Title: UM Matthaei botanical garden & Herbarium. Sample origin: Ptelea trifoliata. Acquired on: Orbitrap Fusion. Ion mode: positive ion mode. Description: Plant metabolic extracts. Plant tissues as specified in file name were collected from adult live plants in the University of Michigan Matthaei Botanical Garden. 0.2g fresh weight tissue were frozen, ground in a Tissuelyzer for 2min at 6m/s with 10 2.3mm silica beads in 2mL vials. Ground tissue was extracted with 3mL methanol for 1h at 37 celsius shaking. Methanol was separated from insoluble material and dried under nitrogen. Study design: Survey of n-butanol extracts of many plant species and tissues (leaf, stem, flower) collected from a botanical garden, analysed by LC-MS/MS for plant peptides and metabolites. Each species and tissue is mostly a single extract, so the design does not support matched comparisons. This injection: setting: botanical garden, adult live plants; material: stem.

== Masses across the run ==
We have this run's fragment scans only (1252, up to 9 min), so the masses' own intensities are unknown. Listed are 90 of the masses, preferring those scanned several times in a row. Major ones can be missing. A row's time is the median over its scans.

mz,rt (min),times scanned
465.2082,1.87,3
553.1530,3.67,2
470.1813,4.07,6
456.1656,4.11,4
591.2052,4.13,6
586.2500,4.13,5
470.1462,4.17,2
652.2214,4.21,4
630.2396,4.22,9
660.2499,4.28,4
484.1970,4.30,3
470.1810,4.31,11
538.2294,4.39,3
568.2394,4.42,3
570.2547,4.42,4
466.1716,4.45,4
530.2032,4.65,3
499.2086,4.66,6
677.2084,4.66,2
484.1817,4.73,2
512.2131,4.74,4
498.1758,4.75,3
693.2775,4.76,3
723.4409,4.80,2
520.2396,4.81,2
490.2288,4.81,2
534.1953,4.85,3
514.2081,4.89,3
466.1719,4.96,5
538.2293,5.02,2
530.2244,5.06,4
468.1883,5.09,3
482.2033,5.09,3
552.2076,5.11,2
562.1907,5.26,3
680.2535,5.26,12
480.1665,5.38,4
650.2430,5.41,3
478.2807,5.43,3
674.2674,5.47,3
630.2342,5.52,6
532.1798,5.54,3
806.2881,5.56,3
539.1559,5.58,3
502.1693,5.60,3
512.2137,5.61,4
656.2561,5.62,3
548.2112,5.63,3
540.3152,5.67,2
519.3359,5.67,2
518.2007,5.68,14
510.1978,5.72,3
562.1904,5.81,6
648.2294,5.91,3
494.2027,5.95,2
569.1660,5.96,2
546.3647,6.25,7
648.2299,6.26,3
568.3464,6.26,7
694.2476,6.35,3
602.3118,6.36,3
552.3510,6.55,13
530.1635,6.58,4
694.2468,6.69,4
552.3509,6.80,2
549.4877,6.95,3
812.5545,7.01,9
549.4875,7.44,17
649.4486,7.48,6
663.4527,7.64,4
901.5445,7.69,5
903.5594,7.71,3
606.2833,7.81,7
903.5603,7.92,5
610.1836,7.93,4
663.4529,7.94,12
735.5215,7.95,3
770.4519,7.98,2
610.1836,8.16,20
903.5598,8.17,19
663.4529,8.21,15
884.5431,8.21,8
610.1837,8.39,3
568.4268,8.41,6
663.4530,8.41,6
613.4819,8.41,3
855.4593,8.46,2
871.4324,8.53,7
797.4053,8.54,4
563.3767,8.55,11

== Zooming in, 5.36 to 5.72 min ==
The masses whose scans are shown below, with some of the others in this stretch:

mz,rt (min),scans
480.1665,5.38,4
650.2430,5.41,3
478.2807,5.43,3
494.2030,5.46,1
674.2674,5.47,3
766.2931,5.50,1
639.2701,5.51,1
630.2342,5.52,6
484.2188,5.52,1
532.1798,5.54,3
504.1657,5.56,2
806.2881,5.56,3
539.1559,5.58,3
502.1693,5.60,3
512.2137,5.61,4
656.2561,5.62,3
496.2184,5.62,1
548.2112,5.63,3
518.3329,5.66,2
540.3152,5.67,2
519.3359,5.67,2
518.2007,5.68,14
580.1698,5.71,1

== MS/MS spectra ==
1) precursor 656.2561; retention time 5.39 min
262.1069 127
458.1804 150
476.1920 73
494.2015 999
Ion C30H42NO15+, likely [M+H]+ of C30H41NO15; structure open.
Fragment ions:
494.2015 C24H32NO10+
476.1920 C24H30NO9+
458.1804 C24H28NO8+
262.1069 C14H16NO4+

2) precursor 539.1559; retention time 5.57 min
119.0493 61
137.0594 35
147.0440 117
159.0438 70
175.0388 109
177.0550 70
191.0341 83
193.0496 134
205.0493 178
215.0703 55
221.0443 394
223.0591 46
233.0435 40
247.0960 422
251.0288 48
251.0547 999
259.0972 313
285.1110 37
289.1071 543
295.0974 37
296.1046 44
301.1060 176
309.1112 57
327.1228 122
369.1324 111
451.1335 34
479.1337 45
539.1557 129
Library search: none. Ranked ion formulas (unconfirmed): C28H27O11+, score 0.40.

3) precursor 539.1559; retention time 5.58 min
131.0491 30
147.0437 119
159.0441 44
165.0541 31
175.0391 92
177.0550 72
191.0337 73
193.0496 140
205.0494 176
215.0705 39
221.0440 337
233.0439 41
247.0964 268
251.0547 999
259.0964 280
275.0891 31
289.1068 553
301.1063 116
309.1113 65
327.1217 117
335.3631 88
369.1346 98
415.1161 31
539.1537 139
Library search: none. Ranked ion formulas (unconfirmed): C28H27O11+, score 0.46.

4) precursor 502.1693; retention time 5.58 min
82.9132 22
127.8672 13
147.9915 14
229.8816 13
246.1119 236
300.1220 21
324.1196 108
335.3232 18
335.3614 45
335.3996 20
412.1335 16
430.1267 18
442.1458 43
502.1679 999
Ion C23H29NNaO10+, likely [M+Na]+ of C23H29NO10; structure open. A better scan would help confirm this.
Fragment ions:
502.1679 precursor
442.1458 C21H25NNaO8+ (loss of C2H4O2)
324.1196 C17H19NNaO4+
246.1119 C14H16NO3+

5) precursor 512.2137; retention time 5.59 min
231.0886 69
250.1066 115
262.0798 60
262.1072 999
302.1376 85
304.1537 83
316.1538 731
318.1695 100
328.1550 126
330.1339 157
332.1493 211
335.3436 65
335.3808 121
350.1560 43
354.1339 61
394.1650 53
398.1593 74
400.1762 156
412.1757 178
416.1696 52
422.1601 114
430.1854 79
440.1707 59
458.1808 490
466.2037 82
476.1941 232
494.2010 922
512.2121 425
Ion C24H34NO11+, likely [M+H]+ of C24H33NO11; structure open.
Fragment ions:
512.2121 precursor
494.2010 C24H32NO10+ (loss of H2O)
476.1941 C24H30NO9+ (loss of 2 H2O)
458.1808 C24H28NO8+ (loss of 3 H2O)
440.1707 C24H26NO7+
430.1854 C23H28NO7+
422.1601 C24H24NO6+
416.1696 C22H26NO7+
412.1757 C23H26NO6+
400.1762 C22H26NO6+
398.1593 C22H24NO6+
394.1650 C23H24NO5+
332.1493 C18H22NO5+
330.1339 C18H20NO5+
328.1550 C19H22NO4+
318.1695 C18H24NO4+
316.1538 C18H22NO4+
304.1537 C17H22NO4+
302.1376 C17H20NO4+
262.1072 C14H16NO4+
250.1066 C13H16NO4+

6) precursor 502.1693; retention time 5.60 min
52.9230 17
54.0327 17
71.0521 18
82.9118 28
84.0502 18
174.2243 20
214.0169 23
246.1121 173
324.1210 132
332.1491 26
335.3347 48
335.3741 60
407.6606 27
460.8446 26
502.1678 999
Ion C23H29NNaO10+, likely [M+Na]+ of C23H29NO10; structure open. A better scan would help confirm this.
Fragment ions:
502.1678 precursor
332.1491 C18H22NO5+
324.1210 C17H19NNaO4+
246.1121 C14H16NO3+

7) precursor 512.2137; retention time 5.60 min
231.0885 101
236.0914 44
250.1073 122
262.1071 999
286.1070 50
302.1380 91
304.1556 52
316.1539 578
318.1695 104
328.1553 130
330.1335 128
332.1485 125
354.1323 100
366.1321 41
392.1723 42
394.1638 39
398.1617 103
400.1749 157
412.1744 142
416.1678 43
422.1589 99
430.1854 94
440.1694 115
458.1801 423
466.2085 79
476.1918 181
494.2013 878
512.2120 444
Ion C24H34NO11+, likely [M+H]+ of C24H33NO11; structure open.
Fragment ions:
512.2120 precursor
494.2013 C24H32NO10+ (loss of H2O)
476.1918 C24H30NO9+ (loss of 2 H2O)
466.2085 C23H32NO9+ (loss of CH2O2)
458.1801 C24H28NO8+ (loss of 3 H2O)
440.1694 C24H26NO7+
430.1854 C23H28NO7+
422.1589 C24H24NO6+
412.1744 C23H26NO6+
400.1749 C22H26NO6+
398.1617 C22H24NO6+
392.1723 C20H26NO7+
354.1323 C17H22O8+•
332.1485 C18H22NO5+
330.1335 C18H20NO5+
328.1553 C19H22NO4+
318.1695 C18H24NO4+
316.1539 C18H22NO4+
304.1556 C17H22NO4+
302.1380 C17H20NO4+
286.1070 C16H16NO4+
262.1071 C14H16NO4+
250.1073 C13H16NO4+
236.0914 C12H14NO4+
231.0885 C13H13NO3+•

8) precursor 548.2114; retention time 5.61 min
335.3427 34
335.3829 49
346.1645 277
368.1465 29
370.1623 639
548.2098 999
Ion formula probably C25H35NNaO11+. This ion alone may not settle the call.
Fragment ions:
548.2098 precursor
370.1623 C19H25NNaO5+
368.1465 C19H23NNaO5+

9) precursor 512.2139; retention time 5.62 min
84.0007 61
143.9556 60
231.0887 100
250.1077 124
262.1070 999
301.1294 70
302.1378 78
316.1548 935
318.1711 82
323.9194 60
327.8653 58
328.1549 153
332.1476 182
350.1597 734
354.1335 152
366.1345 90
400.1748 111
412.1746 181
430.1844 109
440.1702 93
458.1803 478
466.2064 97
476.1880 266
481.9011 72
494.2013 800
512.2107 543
Ion C24H34NO11+, likely [M+H]+ of C24H33NO11; structure open.
Fragment ions:
512.2107 precursor
494.2013 C24H32NO10+ (loss of H2O)
466.2064 C23H32NO9+ (loss of CH2O2)
458.1803 C24H28NO8+ (loss of 3 H2O)
440.1702 C24H26NO7+
412.1746 C23H26NO6+
400.1748 C22H26NO6+
366.1345 C21H20NO5+
350.1597 C18H24NO6+
332.1476 C15H24O8+•
328.1549 C19H22NO4+
318.1711 C18H24NO4+
316.1548 C18H22NO4+
302.1378 C17H20NO4+
301.1294 C14H21O7+
262.1070 C14H16NO4+
250.1077 C13H16NO4+

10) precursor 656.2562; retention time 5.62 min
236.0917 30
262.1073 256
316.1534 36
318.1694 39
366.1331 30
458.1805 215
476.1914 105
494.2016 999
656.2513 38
Ion C30H42NO15+, likely [M+H]+ of C30H41NO15; structure open.
Fragment ions:
656.2513 precursor
494.2016 C24H32NO10+
476.1914 C24H30NO9+
458.1805 C24H28NO8+
262.1073 C14H16NO4+

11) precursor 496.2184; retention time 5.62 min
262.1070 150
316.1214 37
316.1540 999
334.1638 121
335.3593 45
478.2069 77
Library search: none. Ranked ion formulas (unconfirmed): C25H38NO5S2+, score 0.16. Losses from the precursor: C6H12O6 to 316.1540.

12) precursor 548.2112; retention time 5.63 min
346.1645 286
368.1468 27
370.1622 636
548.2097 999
Ion formula probably C25H35NNaO11+. This ion alone may not settle the call.
Fragment ions:
548.2097 precursor
370.1622 C19H25NNaO5+
368.1468 C19H23NNaO5+

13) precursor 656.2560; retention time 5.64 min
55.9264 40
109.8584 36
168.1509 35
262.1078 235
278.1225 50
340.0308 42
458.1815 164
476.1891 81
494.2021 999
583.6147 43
Ion C30H42NO15+, likely [M+H]+ of C30H41NO15; structure open.
Fragment ions:
494.2021 C24H32NO10+
458.1815 C24H28NO8+
340.0308 C13H10NO10+
278.1225 C11H20NO7+
262.1078 C14H16NO4+

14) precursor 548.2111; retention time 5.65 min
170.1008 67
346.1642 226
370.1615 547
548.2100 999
Ion formula probably C25H35NNaO11+. This ion alone may not settle the call.
Fragment ions:
548.2100 precursor
370.1615 C19H25NNaO5+

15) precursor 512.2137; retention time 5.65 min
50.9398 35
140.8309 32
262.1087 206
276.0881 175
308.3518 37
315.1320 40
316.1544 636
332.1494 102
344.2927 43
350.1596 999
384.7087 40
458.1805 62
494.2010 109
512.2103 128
Ion C24H34NO11+, likely [M+H]+ of C24H33NO11; structure open.
Fragment ions:
512.2103 precursor
494.2010 C24H32NO10+ (loss of H2O)
458.1805 C24H28NO8+ (loss of 3 H2O)
350.1596 C18H24NO6+
332.1494 C18H22NO5+
316.1544 C18H22NO4+
276.0881 C14H14NO5+
262.1087 C14H16NO4+

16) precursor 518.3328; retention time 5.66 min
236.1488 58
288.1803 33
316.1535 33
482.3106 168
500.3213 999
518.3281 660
The ion is C26H48NO9+. A better scan would help confirm this.
Fragment ions:
518.3281 precursor
500.3213 C26H46NO8+ (loss of H2O)
482.3106 C26H44NO7+ (loss of 2 H2O)
236.1488 C10H22NO5+

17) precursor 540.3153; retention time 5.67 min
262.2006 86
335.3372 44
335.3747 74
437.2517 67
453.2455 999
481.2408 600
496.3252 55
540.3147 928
Ion formula probably C26H47NNaO9+. This ion alone may not settle the call.
Fragment ions:
540.3147 precursor
496.3252 C25H47NNaO7+ (loss of CO2)
481.2408 C23H38NaO9+ (loss of C3H9N)
453.2455 C22H38NaO8+ (loss of C4H9NO)
262.2006 C13H28NO4+

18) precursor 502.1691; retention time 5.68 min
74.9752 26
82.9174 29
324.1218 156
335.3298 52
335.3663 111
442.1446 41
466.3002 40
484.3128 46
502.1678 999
Ion formula probably C23H29NNaO10+. A better scan would help confirm this.

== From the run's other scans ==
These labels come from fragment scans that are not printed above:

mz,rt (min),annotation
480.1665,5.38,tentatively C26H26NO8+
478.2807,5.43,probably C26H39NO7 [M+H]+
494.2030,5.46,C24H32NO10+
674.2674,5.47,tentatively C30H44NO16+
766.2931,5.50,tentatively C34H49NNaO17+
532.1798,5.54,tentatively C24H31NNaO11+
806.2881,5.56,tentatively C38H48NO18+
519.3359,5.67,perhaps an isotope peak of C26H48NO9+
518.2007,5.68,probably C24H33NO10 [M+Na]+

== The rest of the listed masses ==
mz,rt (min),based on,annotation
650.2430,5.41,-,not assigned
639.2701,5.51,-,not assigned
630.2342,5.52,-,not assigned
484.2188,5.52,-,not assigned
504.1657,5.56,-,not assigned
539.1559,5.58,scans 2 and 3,not assigned
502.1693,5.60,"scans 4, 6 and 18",probably C23H29NO10 [M+Na]+
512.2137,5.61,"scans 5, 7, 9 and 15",probably C24H33NO11 [M+H]+
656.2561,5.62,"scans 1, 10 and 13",probably C30H41NO15 [M+H]+
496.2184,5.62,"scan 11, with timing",probably [M+H]+ of the molecule that gives 518.2007 (C24H33NO10)
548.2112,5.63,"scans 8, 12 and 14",tentatively C25H35NNaO11+
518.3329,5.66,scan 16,probably C26H48NO9+
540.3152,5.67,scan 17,tentatively C26H47NNaO9+
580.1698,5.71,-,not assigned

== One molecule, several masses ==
- At 5.68 min, 2 masses probably come from one molecule, C24H33NO10: 518.2007 [M+Na]+ and 496.2184 [M+H]+.